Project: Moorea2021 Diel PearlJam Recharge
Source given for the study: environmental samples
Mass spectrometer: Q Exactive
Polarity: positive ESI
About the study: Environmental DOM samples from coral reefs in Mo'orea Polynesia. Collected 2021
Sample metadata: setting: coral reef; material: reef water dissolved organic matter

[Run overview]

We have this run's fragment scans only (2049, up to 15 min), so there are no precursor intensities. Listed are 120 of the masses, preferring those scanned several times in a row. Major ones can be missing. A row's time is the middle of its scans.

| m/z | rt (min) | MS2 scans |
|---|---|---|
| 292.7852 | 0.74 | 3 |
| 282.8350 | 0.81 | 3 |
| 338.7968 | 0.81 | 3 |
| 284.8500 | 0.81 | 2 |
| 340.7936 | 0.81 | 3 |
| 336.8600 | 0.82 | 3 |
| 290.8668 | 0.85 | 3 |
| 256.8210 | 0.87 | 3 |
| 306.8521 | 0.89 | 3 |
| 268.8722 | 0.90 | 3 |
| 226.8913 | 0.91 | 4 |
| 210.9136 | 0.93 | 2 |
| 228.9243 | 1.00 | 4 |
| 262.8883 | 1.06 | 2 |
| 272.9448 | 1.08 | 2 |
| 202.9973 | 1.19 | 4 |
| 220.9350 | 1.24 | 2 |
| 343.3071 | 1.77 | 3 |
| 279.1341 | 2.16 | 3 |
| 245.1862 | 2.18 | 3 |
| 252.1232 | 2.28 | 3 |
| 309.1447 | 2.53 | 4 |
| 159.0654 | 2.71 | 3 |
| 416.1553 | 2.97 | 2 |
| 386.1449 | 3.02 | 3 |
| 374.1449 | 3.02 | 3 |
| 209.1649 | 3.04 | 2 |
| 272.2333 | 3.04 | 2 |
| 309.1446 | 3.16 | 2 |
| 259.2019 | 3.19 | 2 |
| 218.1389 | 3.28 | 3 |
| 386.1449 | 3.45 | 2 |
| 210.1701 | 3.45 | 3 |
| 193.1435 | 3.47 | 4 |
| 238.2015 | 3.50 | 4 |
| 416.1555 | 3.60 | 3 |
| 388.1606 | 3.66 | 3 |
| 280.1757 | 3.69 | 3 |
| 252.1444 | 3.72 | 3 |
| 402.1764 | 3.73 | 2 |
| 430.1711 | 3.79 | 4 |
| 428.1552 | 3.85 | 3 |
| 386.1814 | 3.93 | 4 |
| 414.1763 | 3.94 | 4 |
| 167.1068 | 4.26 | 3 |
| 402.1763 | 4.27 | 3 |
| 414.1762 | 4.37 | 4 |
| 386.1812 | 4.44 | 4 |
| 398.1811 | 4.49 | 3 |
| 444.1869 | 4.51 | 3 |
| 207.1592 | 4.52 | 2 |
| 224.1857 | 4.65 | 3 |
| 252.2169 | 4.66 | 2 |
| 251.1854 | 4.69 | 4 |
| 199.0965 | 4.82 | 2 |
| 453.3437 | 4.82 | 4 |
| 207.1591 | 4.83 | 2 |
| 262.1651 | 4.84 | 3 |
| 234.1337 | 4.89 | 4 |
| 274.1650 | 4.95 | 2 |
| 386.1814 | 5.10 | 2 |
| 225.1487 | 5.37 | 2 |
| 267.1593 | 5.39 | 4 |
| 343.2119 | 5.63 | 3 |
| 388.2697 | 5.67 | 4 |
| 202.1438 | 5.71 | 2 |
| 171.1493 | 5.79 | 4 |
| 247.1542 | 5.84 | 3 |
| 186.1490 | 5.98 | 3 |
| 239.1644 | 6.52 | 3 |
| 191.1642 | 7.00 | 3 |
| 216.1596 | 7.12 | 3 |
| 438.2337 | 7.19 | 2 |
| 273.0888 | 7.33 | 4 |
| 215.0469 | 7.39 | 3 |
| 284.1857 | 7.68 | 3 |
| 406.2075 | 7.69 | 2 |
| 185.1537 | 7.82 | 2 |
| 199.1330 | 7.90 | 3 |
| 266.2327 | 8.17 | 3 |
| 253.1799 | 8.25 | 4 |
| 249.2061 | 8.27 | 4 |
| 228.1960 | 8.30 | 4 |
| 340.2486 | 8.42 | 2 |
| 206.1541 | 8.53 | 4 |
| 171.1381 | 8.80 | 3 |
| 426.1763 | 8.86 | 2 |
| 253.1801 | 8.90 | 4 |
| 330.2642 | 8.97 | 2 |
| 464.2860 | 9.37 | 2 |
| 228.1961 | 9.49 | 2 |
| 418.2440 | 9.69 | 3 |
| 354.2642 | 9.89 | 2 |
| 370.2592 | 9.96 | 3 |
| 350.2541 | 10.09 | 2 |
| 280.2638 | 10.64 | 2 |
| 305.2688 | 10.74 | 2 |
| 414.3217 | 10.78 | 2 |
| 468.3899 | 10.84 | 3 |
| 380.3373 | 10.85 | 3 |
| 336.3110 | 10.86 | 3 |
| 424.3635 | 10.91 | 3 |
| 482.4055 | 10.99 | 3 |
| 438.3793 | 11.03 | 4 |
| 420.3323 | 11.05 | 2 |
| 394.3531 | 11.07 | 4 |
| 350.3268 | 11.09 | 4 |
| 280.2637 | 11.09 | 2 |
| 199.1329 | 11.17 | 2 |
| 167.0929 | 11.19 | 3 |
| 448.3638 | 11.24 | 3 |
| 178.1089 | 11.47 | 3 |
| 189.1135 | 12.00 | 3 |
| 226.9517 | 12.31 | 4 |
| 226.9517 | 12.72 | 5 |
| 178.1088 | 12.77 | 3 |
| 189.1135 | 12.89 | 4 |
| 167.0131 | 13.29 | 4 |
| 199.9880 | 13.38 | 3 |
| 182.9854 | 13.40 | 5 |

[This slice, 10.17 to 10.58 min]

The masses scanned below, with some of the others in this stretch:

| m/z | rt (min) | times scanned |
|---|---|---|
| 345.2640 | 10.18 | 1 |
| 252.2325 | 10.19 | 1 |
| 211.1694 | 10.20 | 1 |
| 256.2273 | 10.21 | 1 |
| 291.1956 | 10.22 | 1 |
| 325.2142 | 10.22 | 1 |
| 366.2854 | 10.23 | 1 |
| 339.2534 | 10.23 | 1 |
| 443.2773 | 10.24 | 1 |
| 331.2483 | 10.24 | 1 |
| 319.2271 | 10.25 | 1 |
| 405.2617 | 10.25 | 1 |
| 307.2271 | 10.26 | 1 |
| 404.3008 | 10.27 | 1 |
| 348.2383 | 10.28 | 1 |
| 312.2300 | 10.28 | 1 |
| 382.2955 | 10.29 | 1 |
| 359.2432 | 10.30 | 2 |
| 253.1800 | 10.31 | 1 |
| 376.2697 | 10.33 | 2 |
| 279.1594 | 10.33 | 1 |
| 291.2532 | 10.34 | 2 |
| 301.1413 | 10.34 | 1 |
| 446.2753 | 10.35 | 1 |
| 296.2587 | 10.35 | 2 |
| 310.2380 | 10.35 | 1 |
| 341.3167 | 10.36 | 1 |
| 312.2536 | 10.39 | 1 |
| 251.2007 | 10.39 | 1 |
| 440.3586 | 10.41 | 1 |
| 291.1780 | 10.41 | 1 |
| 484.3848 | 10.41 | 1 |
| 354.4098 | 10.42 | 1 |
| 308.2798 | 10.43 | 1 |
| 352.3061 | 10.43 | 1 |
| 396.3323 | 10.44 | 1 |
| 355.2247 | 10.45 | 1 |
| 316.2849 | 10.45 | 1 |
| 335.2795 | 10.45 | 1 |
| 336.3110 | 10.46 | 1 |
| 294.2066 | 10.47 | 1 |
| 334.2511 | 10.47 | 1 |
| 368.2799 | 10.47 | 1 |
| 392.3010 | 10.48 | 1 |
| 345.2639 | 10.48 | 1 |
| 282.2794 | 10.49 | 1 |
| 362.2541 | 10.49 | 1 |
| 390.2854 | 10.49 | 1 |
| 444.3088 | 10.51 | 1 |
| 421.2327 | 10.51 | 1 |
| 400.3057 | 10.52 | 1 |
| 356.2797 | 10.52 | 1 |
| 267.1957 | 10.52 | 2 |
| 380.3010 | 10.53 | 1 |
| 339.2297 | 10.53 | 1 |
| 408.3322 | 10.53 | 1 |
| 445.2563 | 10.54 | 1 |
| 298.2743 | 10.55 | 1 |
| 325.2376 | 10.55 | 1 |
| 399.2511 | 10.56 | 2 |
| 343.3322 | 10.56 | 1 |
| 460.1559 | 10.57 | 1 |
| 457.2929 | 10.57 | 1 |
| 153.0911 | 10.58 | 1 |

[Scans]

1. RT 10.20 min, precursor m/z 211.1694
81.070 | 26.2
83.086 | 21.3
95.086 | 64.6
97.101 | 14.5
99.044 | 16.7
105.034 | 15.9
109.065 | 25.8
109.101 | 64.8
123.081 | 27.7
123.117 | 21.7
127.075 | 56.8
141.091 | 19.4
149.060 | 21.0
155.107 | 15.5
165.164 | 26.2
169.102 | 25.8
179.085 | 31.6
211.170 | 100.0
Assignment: The ion is C13H23O2+.
Peak assignments: m/z 211.170 C13H23O2+ (precursor); m/z 165.164 C12H21+ loss of CH2O2; m/z 155.107 C9H15O2+ loss of C4H8; m/z 141.091 C8H13O2+ loss of C5H10; m/z 127.075 C7H11O2+ loss of C6H12; m/z 123.117 C9H15+ loss of C4H8O2; m/z 123.081 C8H11O+ loss of C5H12O; m/z 109.101 C8H13+; m/z 109.065 C7H9O+; m/z 99.044 C5H7O2+; m/z 97.101 C7H13+; m/z 95.086 C7H11+; m/z 83.086 C6H11+; m/z 81.070 C6H9+

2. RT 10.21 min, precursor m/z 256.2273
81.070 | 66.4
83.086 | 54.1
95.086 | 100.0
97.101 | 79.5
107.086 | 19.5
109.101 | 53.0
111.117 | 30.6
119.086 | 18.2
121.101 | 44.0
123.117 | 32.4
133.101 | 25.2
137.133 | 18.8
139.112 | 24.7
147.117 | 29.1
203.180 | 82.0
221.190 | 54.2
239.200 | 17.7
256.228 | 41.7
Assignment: The ion is C15H30NO2+.
Peak assignments: m/z 256.228 C15H30NO2+ (precursor); m/z 239.200 C15H27O2+ loss of NH3; m/z 221.190 C15H25O+ loss of H2O + NH3; m/z 203.180 C15H23+ loss of 2 H2O + NH3; m/z 139.112 C9H15O+; m/z 137.133 C10H17+; m/z 133.101 C10H13+; m/z 123.117 C9H15+; m/z 121.101 C9H13+; m/z 119.086 C9H11+; m/z 111.117 C8H15+; m/z 109.101 C8H13+; m/z 107.086 C8H11+; m/z 97.101 C7H13+; m/z 95.086 C7H11+; m/z 83.086 C6H11+; m/z 81.070 C6H9+

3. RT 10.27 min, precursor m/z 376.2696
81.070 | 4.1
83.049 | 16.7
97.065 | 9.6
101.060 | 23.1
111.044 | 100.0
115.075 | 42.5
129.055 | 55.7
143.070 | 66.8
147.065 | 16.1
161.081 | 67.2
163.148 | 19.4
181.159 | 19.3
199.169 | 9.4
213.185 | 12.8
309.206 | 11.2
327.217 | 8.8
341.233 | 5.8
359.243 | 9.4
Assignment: Ion C19H38NO6+, likely [M+NH4]+ of C19H34O6; structure open. Likely class: Fatty Acyls.
Peak assignments: m/z 359.243 C19H35O6+ loss of NH3; m/z 341.233 C19H33O5+ loss of H2O + NH3; m/z 327.217 C18H31O5+; m/z 309.206 C18H29O4+; m/z 213.185 C13H25O2+; m/z 199.169 C12H23O2+; m/z 181.159 C12H21O+; m/z 163.148 C12H19+; m/z 161.081 C7H13O4+; m/z 147.065 C6H11O4+; m/z 143.070 C7H11O3+; m/z 129.055 C6H9O3+; m/z 115.075 C6H11O2+; m/z 111.044 C6H7O2+; m/z 101.060 C5H9O2+; m/z 97.065 C6H9O+; m/z 83.049 C5H7O+; m/z 81.070 C6H9+

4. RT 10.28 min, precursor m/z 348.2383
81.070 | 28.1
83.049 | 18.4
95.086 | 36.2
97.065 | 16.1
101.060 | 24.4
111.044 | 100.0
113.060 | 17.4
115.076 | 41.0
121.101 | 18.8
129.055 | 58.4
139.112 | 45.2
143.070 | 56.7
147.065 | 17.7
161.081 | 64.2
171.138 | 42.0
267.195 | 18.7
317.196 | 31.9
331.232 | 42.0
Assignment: Ion C17H34NO6+, likely [M+NH4]+ of C17H30O6; structure open. Likely class: Fatty Acyls.
Peak assignments: m/z 317.196 C16H29O6+ loss of CH5N; m/z 267.195 C16H27O3+; m/z 171.138 C10H19O2+; m/z 161.081 C7H13O4+; m/z 147.065 C6H11O4+; m/z 143.070 C7H11O3+; m/z 139.112 C9H15O+; m/z 129.055 C6H9O3+; m/z 121.101 C9H13+; m/z 115.076 C6H11O2+; m/z 113.060 C6H9O2+; m/z 111.044 C6H7O2+; m/z 101.060 C5H9O2+; m/z 97.065 C6H9O+; m/z 95.086 C7H11+; m/z 83.049 C5H7O+; m/z 81.070 C6H9+

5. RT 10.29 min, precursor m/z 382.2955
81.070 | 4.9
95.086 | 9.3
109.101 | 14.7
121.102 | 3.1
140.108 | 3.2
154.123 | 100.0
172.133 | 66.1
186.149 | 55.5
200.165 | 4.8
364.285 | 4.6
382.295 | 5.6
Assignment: The ion is C22H40NO4+.
Peak assignments: m/z 382.295 C22H40NO4+ (precursor); m/z 364.285 C22H38NO3+ loss of H2O; m/z 200.165 C11H22NO2+; m/z 186.149 C10H20NO2+; m/z 172.133 C9H18NO2+; m/z 154.123 C9H16NO+; m/z 109.101 C8H13+; m/z 95.086 C7H11+; m/z 81.070 C6H9+

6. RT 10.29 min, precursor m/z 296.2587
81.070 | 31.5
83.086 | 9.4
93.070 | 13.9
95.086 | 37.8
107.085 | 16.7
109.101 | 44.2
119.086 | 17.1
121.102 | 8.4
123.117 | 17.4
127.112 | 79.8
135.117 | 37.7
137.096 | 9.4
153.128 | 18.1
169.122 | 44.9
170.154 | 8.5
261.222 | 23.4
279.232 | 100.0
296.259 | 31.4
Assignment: The ion is C18H34NO2+.
Peak assignments: m/z 296.259 C18H34NO2+ (precursor); m/z 279.232 C18H31O2+ loss of NH3; m/z 261.222 C18H29O+ loss of H2O + NH3; m/z 170.154 C10H20NO+; m/z 169.122 C10H17O2+; m/z 153.128 C10H17O+; m/z 137.096 C9H13O+; m/z 135.117 C10H15+; m/z 127.112 C8H15O+; m/z 123.117 C9H15+; m/z 121.102 C9H13+; m/z 119.086 C9H11+; m/z 109.101 C8H13+; m/z 107.085 C8H11+; m/z 95.086 C7H11+; m/z 93.070 C7H9+; m/z 83.086 C6H11+; m/z 81.070 C6H9+

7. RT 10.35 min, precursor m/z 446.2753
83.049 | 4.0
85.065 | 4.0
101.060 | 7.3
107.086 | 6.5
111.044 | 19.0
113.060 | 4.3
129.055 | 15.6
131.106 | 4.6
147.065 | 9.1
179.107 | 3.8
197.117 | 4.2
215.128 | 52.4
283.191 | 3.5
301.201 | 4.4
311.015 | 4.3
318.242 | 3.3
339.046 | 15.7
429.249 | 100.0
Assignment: The ion is C22H40NO8+.
Peak assignments: m/z 429.249 C22H37O8+ loss of NH3; m/z 301.201 C16H29O5+; m/z 215.128 C11H19O4+; m/z 197.117 C11H17O3+; m/z 147.065 C6H11O4+; m/z 131.106 C7H15O2+; m/z 129.055 C6H9O3+; m/z 113.060 C6H9O2+; m/z 111.044 C6H7O2+; m/z 107.086 C8H11+; m/z 101.060 C5H9O2+; m/z 85.065 C5H9O+; m/z 83.049 C5H7O+

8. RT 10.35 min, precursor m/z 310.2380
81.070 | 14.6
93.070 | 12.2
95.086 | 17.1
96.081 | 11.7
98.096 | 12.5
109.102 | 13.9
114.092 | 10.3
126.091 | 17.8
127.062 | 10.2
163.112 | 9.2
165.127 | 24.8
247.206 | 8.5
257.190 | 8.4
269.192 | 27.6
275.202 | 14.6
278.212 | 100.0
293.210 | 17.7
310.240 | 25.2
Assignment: The ion is C18H32NO3+.
Peak assignments: m/z 310.240 C18H32NO3+ (precursor); m/z 278.212 C17H28NO2+ loss of CH4O; m/z 275.202 C18H27O2+ loss of H2O + NH3; m/z 257.190 C18H25O+ loss of 2 H2O + NH3; m/z 247.206 C17H27O+ loss of CH5NO2; m/z 165.127 C11H17O+; m/z 163.112 C11H15O+; m/z 126.091 C7H12NO+; m/z 114.092 C6H12NO+; m/z 109.102 C8H13+; m/z 98.096 C6H12N+; m/z 96.081 C6H10N+; m/z 95.086 C7H11+; m/z 93.070 C7H9+; m/z 81.070 C6H9+

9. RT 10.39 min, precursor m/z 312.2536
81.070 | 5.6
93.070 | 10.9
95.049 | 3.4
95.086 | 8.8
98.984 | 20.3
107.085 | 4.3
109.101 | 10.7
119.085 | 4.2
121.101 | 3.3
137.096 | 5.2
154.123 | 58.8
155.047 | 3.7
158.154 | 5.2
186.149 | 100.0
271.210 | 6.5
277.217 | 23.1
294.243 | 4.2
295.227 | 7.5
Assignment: The ion is C18H34NO3+.
Peak assignments: m/z 295.227 C18H31O3+ loss of NH3; m/z 294.243 C18H32NO2+ loss of H2O; m/z 277.217 C18H29O2+ loss of H2O + NH3; m/z 186.149 C10H20NO2+; m/z 158.154 C9H20NO+; m/z 154.123 C9H16NO+; m/z 137.096 C9H13O+; m/z 119.085 C9H11+; m/z 109.101 C8H13+; m/z 107.085 C8H11+; m/z 95.086 C7H11+; m/z 93.070 C7H9+; m/z 81.070 C6H9+

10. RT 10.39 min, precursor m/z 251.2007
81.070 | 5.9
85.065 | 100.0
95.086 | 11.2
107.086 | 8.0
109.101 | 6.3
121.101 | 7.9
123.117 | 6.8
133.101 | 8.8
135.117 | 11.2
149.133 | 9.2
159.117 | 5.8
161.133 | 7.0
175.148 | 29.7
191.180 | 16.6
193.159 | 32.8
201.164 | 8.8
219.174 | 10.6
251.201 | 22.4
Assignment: The ion is C16H27O2+.
Peak assignments: m/z 251.201 C16H27O2+ (precursor); m/z 219.174 C15H23O+ loss of CH4O; m/z 201.164 C15H21+; m/z 193.159 C13H21O+ loss of C3H6O; m/z 191.180 C14H23+ loss of C2H4O2; m/z 175.148 C13H19+ loss of C3H8O2; m/z 161.133 C12H17+ loss of C4H10O2; m/z 149.133 C11H17+; m/z 135.117 C10H15+; m/z 133.101 C10H13+; m/z 123.117 C9H15+; m/z 121.101 C9H13+; m/z 109.101 C8H13+; m/z 107.086 C8H11+; m/z 95.086 C7H11+; m/z 85.065 C5H9O+; m/z 81.070 C6H9+

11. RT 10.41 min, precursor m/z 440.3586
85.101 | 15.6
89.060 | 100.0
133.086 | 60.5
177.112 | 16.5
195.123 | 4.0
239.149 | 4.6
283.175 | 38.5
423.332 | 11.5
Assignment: Ion C22H50NO7+, likely [M+NH4]+ of C22H46O7; structure open. Likely class: Organooxygen compounds.
Peak assignments: m/z 423.332 C22H47O7+ loss of NH3; m/z 283.175 C12H27O7+; m/z 239.149 C10H23O6+; m/z 195.123 C8H19O5+; m/z 177.112 C8H17O4+; m/z 133.086 C6H13O3+; m/z 89.060 C4H9O2+; m/z 85.101 C6H13+
Candidates for C22H46O7 [M+NH4]+, with the chance of each: CCCCCCCCCCOCCOCCOCCOCCOCCOCCO (0.45); CC(C)CCCCCCCOCCOCCOCCOCCOCCOCCO (0.06); something else (0.49)

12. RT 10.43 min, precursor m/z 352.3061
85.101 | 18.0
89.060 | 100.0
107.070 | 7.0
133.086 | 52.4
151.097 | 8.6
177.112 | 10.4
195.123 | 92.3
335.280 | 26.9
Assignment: Ion C18H42NO5+, likely [M+NH4]+ of C18H38O5; structure open. Likely class: Organooxygen compounds.
Peak assignments: m/z 335.280 C18H39O5+ loss of NH3; m/z 195.123 C8H19O5+; m/z 151.097 C6H15O4+; m/z 107.070 C4H11O3+; m/z 85.101 C6H13+
Candidates for C18H38O5 [M+NH4]+, with the chance of each: 2-[2-[2-(2-decoxyethoxy)ethoxy]ethoxy]ethanol, CCCCCCCCCCOCCOCCOCCOCCO (0.37); 2-[2-[2-[2-(8-methylnonoxy)ethoxy]ethoxy]ethoxy]ethanol, CC(C)CCCCCCCOCCOCCOCCOCCO (0.05); something else (0.58)

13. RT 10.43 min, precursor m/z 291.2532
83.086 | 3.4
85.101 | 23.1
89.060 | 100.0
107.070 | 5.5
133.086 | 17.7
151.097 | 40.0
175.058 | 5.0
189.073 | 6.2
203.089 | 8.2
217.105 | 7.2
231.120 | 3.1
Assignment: Ion C16H35O4+, likely [M+H]+ of C16H34O4; structure open. Likely class: Organooxygen compounds.
Peak assignments: m/z 151.097 C6H15O4+; m/z 107.070 C4H11O3+; m/z 85.101 C6H13+

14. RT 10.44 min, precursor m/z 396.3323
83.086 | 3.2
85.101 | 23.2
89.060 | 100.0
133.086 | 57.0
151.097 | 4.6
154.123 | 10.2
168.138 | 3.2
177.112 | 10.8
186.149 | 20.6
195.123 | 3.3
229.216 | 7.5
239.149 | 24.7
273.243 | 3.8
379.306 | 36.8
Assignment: The ion is C20H46NO6+. Likely class: Organooxygen compounds.
Peak assignments: m/z 379.306 C20H43O6+ loss of NH3; m/z 239.149 C10H23O6+; m/z 186.149 C10H20NO2+; m/z 177.112 C8H17O4+; m/z 154.123 C9H16NO+; m/z 151.097 C6H15O4+; m/z 133.086 C6H13O3+; m/z 89.060 C4H9O2+; m/z 85.101 C6H13+

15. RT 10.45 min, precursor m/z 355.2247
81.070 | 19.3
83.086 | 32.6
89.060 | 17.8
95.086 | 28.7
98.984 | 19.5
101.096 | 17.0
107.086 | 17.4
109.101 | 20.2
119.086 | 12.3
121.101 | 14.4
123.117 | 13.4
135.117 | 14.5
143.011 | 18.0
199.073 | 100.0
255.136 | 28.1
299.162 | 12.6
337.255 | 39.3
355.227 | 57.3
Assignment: Ion C16H36O6P+, likely [M+H]+ of C16H35O6P; structure open. Likely class: Organic phosphoric acids and derivatives.
Peak assignments: m/z 355.227 C16H36O6P+ (precursor); m/z 299.162 C12H28O6P+ loss of C4H8; m/z 255.136 C10H24O5P+; m/z 199.073 C6H16O5P+; m/z 143.011 C2H8O5P+; m/z 135.117 C10H15+; m/z 123.117 C9H15+; m/z 121.101 C9H13+; m/z 119.086 C9H11+; m/z 109.101 C8H13+; m/z 107.086 C8H11+; m/z 101.096 C6H13O+; m/z 98.984 H4O4P+; m/z 95.086 C7H11+; m/z 89.060 C4H9O2+; m/z 83.086 C6H11+; m/z 81.070 C6H9+
Candidates for C16H35O6P [M+H]+, with the chance of each: CCCCOCCOP(=O)(OCCCC)OCCOCCCC (in silico) (0.22); something else (0.78)

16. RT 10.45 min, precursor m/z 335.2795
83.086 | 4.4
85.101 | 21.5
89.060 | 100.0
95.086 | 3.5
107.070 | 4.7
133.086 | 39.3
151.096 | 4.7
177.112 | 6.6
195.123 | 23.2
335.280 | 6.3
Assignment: Appears at about the same time as scan 12, and the two masses fit one molecule, C18H38O5, as [M+NH4]+ there and [M+H]+ here. That would make the ion C18H39O5+.
Peak assignments: m/z 335.280 C18H39O5+ (precursor); m/z 195.123 C8H19O5+; m/z 151.096 C6H15O4+; m/z 107.070 C4H11O3+; m/z 83.086 C6H11+

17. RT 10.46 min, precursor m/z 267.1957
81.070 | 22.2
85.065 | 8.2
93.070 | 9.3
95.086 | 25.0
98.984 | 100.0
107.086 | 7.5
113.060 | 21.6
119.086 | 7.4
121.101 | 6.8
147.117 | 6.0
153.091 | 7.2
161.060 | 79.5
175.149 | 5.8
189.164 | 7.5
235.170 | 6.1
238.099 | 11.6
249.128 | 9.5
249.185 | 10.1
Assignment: The ion is C16H27O3+. Some main peaks are unassigned, so the spectrum may be mixed.

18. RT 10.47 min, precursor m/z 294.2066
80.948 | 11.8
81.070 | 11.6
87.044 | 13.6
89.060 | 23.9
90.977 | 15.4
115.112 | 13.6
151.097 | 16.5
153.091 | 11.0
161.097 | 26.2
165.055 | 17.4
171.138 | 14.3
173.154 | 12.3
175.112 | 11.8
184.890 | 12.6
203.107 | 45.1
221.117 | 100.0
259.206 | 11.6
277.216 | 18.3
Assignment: Low-mass fragments fit 173.154 C10H21O2+, 171.138 C10H19O2+, 153.091 C9H13O2+, 115.112 C7H15O+, 89.060 C4H9O2+, 87.044 C4H7O2+, 81.070 C6H9+. Possible markers: 89.060 (polyethylene glycol unit). Candidate ion formulas, none certain: C17H28NO3+, score 0.32. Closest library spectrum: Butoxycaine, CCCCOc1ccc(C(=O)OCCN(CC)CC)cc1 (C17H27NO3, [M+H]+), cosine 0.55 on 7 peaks; too weak to name it.

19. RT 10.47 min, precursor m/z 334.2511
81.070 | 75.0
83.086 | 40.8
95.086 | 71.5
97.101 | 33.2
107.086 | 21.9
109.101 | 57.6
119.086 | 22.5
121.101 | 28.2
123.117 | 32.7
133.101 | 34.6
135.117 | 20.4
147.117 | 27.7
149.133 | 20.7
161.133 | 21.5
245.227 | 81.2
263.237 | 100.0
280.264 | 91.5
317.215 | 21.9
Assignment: Low-mass fragments fit 161.133 C12H17+, 149.133 C11H17+, 147.117 C11H15+, 135.117 C10H15+, 133.101 C10H13+, 123.117 C9H15+, 121.101 C9H13+, 119.086 C9H11+, 109.101 C8H13+, 107.086 C8H11+, 97.101 C7H13+, 95.086 C7H11+, 83.086 C6H11+, 81.070 C6H9+.

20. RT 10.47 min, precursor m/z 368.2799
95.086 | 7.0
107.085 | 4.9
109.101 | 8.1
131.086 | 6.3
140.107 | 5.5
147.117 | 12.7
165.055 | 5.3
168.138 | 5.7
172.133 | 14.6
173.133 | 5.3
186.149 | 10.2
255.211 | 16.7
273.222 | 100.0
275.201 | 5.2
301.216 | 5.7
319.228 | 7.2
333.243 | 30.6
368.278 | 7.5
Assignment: The ion is C21H38NO4+. Likely class: Prenol lipids.
Peak assignments: m/z 368.278 C21H38NO4+ (precursor); m/z 333.243 C21H33O3+ loss of H2O + NH3; m/z 319.228 C20H31O3+; m/z 301.216 C20H29O2+; m/z 275.201 C18H27O2+; m/z 273.222 C19H29O+; m/z 255.211 C19H27+; m/z 186.149 C10H20NO2+; m/z 173.133 C13H17+; m/z 172.133 C9H18NO2+; m/z 168.138 C10H18NO+; m/z 165.055 C9H9O3+; m/z 147.117 C11H15+; m/z 131.086 C10H11+; m/z 109.101 C8H13+; m/z 107.085 C8H11+; m/z 95.086 C7H11+

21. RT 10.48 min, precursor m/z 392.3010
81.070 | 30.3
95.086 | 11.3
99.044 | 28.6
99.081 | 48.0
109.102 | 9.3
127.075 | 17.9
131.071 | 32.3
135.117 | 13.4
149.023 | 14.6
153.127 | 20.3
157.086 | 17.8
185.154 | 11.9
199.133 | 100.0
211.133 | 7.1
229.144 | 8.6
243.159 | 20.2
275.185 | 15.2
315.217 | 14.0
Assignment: Ion C20H42NO6+, likely [M+NH4]+ of C20H38O6; structure open. This scan alone may not settle the call.
Peak assignments: m/z 315.217 C17H31O5+; m/z 275.185 C14H27O5+; m/z 211.133 C12H19O3+; m/z 199.133 C11H19O3+; m/z 185.154 C11H21O2+; m/z 157.086 C8H13O3+; m/z 153.127 C10H17O+; m/z 135.117 C10H15+; m/z 131.071 C6H11O3+; m/z 127.075 C7H11O2+; m/z 109.102 C8H13+; m/z 99.081 C6H11O+; m/z 99.044 C5H7O2+; m/z 95.086 C7H11+; m/z 81.070 C6H9+

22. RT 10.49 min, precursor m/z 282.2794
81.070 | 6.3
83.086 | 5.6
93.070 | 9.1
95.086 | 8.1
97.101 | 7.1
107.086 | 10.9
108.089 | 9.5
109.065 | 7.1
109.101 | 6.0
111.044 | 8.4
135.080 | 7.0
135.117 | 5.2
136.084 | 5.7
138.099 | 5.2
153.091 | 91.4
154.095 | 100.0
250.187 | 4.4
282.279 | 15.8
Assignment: The ion is C18H36NO+. This scan alone may not settle the call. Some main peaks are unassigned, so the spectrum may be mixed.

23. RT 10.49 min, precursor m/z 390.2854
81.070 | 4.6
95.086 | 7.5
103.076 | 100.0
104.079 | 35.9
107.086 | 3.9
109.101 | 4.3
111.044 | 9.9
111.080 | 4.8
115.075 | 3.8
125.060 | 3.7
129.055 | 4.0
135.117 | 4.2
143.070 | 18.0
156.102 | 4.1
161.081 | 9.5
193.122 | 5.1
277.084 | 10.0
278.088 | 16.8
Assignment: Tentative composition C20H40NO6+.
Peak assignments: m/z 193.122 C12H17O2+; m/z 161.081 C7H13O4+; m/z 156.102 C8H14NO2+; m/z 143.070 C7H11O3+; m/z 135.117 C10H15+; m/z 129.055 C6H9O3+; m/z 111.080 C7H11O+; m/z 111.044 C6H7O2+; m/z 109.101 C8H13+; m/z 103.076 C5H11O2+; m/z 95.086 C7H11+; m/z 81.070 C6H9+

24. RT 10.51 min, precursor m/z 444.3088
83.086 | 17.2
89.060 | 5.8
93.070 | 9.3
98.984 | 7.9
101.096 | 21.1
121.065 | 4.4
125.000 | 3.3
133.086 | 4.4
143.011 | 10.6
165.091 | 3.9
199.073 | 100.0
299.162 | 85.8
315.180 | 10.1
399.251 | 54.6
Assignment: Ion C20H47NO7P+, likely [M+NH4]+ of C20H43O7P; structure open.
Peak assignments: m/z 399.251 C18H40O7P+ loss of C2H7N; m/z 299.162 C12H28O6P+; m/z 199.073 C6H16O5P+; m/z 143.011 C2H8O5P+; m/z 133.086 C6H13O3+; m/z 121.065 C8H9O+; m/z 101.096 C6H13O+; m/z 98.984 H4O4P+; m/z 93.070 C7H9+; m/z 89.060 C4H9O2+; m/z 83.086 C6H11+
Candidates for C20H43O7P [M+NH4]+, with the chance of each: CCCCCCOCCOP(=O)(OCCOCCCC)OCCOCCCC (in silico) (0.10); something else (0.90)

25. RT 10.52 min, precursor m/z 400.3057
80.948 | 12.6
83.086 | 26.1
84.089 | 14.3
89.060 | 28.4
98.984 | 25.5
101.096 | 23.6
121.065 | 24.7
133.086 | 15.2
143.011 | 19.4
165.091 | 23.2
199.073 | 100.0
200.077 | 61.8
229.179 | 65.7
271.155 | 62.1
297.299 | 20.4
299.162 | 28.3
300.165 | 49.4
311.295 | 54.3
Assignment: Ion C22H42NO5+, likely [M+NH4]+ of C22H38O5; structure open.
Peak assignments: m/z 311.295 C20H39O2+ loss of C2H3NO3; m/z 271.155 C14H23O5+; m/z 229.179 C13H25O3+; m/z 165.091 C10H13O2+; m/z 121.065 C8H9O+; m/z 101.096 C6H13O+; m/z 83.086 C6H11+
Candidates for C22H38O5 [M+NH4]+, with the chance of each: Triton X-45(n=4), CC(C)(C)CC(C)(C)c1ccc(OCCOCCOCCOCCO)cc1 (0.11); something else (0.89)

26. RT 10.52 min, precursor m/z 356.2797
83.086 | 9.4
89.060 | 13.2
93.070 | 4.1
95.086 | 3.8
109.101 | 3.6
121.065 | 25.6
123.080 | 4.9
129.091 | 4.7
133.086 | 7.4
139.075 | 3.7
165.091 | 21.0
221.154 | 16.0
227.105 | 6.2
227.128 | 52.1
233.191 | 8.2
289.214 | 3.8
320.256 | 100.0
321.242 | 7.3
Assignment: The ion is C20H38NO4+. This scan alone may not settle the call.

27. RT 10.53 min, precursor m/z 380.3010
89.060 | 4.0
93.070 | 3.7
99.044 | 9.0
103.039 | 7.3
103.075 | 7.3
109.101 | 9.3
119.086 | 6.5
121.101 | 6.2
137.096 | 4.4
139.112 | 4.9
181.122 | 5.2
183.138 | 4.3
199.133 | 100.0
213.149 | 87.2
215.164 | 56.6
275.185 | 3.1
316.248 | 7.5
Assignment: Ion C19H42NO6+, likely [M+NH4]+ of C19H38O6; structure open. Some main peaks are unassigned, so the spectrum may be mixed.

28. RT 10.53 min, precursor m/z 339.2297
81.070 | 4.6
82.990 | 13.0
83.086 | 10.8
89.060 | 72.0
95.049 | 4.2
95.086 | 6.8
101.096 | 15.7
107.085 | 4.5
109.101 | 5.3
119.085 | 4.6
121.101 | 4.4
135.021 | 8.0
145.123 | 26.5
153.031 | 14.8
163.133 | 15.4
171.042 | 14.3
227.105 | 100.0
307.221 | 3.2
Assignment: Tentative composition C16H36O5P+. Likely class: Organooxygen compounds.
Peak assignments: m/z 227.105 C8H20O5P+; m/z 171.042 C4H12O5P+; m/z 153.031 C4H10O4P+; m/z 145.123 C8H17O2+; m/z 135.021 C4H8O3P+; m/z 121.101 C9H13+; m/z 119.085 C9H11+; m/z 109.101 C8H13+; m/z 107.085 C8H11+; m/z 101.096 C6H13O+; m/z 95.086 C7H11+; m/z 95.049 C6H7O+; m/z 89.060 C4H9O2+; m/z 83.086 C6H11+; m/z 82.990 H4O3P+; m/z 81.070 C6H9+

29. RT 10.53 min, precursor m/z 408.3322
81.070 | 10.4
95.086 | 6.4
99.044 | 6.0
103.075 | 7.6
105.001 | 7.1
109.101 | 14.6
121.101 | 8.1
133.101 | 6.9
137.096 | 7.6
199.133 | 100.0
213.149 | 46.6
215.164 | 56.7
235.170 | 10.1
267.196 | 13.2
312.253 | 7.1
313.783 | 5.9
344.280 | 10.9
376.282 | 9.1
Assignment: Tentative composition C21H46NO6+.
Peak assignments: m/z 344.280 C19H38NO4+; m/z 312.253 C18H34NO3+; m/z 215.164 C12H23O3+; m/z 213.149 C12H21O3+; m/z 199.133 C11H19O3+; m/z 137.096 C9H13O+; m/z 133.101 C10H13+; m/z 121.101 C9H13+; m/z 109.101 C8H13+; m/z 103.075 C5H11O2+; m/z 99.044 C5H7O2+; m/z 95.086 C7H11+; m/z 81.070 C6H9+

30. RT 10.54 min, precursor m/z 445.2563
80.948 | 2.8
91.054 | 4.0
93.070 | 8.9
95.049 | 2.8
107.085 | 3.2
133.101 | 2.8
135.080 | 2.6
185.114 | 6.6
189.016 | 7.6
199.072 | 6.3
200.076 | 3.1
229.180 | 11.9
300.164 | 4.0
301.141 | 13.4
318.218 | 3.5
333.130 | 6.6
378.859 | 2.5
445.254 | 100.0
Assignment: Low-mass fragments fit 135.080 C9H11O+, 107.085 C8H11+, 95.049 C6H7O+, 93.070 C7H9+, 91.054 C7H7+. Possible markers: 91.054 (benzyl or tropylium).

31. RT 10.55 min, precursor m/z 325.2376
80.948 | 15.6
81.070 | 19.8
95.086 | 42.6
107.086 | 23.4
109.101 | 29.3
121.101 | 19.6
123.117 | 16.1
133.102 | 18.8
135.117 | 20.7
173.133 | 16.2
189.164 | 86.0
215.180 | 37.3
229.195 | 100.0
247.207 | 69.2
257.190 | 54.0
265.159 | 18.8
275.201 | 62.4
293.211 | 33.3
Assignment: Ion C19H33O4+, likely [M+H]+ of C19H32O4; structure open.
Peak assignments: m/z 293.211 C18H29O3+ loss of CH4O; m/z 275.201 C18H27O2+; m/z 257.190 C18H25O+; m/z 247.207 C17H27O+ loss of C2H6O3; m/z 229.195 C17H25+; m/z 215.180 C16H23+; m/z 189.164 C14H21+; m/z 173.133 C13H17+; m/z 135.117 C10H15+; m/z 133.102 C10H13+; m/z 123.117 C9H15+; m/z 121.101 C9H13+; m/z 109.101 C8H13+; m/z 107.086 C8H11+; m/z 95.086 C7H11+; m/z 81.070 C6H9+

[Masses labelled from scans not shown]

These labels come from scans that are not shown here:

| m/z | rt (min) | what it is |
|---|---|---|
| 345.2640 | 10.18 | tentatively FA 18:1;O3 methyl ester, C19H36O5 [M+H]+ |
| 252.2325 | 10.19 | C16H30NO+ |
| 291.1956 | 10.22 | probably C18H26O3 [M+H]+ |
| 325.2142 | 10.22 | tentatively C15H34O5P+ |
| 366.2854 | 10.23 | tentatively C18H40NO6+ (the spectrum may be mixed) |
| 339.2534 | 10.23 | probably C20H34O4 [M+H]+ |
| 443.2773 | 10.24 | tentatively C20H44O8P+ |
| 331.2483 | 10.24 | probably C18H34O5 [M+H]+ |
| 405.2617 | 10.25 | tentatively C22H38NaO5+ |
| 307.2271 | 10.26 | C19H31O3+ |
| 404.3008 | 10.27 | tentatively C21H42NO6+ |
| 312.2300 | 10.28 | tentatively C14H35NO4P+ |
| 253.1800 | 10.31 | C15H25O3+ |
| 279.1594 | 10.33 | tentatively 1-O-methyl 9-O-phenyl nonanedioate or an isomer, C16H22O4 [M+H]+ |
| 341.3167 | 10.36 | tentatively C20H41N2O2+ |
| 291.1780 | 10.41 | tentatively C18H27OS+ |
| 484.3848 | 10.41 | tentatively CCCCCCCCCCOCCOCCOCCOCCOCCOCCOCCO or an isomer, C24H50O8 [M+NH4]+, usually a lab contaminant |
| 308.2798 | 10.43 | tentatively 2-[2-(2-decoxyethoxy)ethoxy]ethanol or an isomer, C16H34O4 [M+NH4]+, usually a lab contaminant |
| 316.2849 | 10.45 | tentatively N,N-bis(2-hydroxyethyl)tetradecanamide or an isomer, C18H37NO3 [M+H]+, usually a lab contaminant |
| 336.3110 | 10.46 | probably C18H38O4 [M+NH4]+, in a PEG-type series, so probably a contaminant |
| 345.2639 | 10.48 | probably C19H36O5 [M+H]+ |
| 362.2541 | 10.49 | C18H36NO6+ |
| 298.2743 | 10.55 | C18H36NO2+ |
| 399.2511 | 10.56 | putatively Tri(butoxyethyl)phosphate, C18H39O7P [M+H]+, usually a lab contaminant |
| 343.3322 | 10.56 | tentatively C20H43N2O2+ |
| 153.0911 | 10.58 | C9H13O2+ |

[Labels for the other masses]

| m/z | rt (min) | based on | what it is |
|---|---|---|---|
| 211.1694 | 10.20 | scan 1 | C13H23O2+ |
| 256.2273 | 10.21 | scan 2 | C15H30NO2+ |
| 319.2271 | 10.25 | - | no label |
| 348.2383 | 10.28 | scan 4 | probably C17H30O6 [M+NH4]+ |
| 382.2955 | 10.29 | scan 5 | C22H40NO4+ |
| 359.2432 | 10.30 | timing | probably [M+H]+ of the molecule that gives 376.2697 (C19H34O6) |
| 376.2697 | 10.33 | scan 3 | probably C19H34O6 [M+NH4]+ |
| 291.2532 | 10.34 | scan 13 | probably C16H34O4 [M+H]+ |
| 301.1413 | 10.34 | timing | probably [M+Na]+ of the molecule that gives 279.1594 (tentatively 1-O-methyl 9-O-phenyl nonanedioate or an isomer) |
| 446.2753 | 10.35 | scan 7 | C22H40NO8+ |
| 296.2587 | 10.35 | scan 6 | C18H34NO2+ |
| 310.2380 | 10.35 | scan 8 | C18H32NO3+ |
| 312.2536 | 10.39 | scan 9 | C18H34NO3+ |
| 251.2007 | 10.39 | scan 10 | C16H27O2+ |
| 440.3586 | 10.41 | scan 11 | probably C22H46O7 [M+NH4]+, in a PEG-type series, so probably a contaminant |
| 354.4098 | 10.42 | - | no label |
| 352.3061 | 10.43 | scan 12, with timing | probably [M+NH4]+ of the molecule that gives 335.2795 (C18H38O5) |
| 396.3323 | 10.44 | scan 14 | C20H46NO6+, in a PEG-type series, so probably a contaminant |
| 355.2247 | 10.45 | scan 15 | probably C16H35O6P [M+H]+ |
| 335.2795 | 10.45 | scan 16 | probably C18H38O5 [M+H]+ |
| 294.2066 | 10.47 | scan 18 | no label |
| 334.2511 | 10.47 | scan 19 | no label |
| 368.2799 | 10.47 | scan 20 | C21H38NO4+ |
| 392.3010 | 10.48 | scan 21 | probably C20H38O6 [M+NH4]+ |
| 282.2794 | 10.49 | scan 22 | probably C18H36NO+ (the spectrum may be mixed) |
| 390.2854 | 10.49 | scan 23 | tentatively C20H40NO6+ |
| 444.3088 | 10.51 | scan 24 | probably C20H43O7P [M+NH4]+ |
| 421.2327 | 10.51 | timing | probably [M+Na]+ of the molecule that gives 399.2511 (putatively Tri(butoxyethyl)phosphate), usually a lab contaminant |
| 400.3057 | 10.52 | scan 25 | probably C22H38O5 [M+NH4]+ |
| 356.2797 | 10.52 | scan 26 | probably C20H38NO4+ |
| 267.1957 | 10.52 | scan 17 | probably C16H27O3+ (the spectrum may be mixed) |
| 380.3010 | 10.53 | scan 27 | probably C19H38O6 [M+NH4]+ (the spectrum may be mixed) |
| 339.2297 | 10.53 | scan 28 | tentatively C16H36O5P+ |
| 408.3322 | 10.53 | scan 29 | tentatively C21H46NO6+ |
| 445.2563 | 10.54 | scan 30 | no label |
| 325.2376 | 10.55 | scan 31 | probably C19H32O4 [M+H]+ |
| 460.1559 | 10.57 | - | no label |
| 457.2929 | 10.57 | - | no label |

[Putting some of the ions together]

- At 10.33 min, 2 masses probably come from one molecule, C19H34O6: 376.2697 [M+NH4]+ and 359.2432 [M+H]+.
- At 10.33 min, 2 masses probably come from one molecule, tentatively 1-O-methyl 9-O-phenyl nonanedioate or an isomer (C16H22O4): 279.1594 [M+H]+ and 301.1413 [M+Na]+.
- At 10.45 min, 2 masses probably come from one molecule, C18H38O5: 335.2795 [M+H]+ and 352.3061 [M+NH4]+.
- At 10.56 min, 2 masses probably come from one molecule, putatively Tri(butoxyethyl)phosphate (C18H39O7P), usually a lab contaminant: 399.2511 [M+H]+ and 421.2327 [M+Na]+.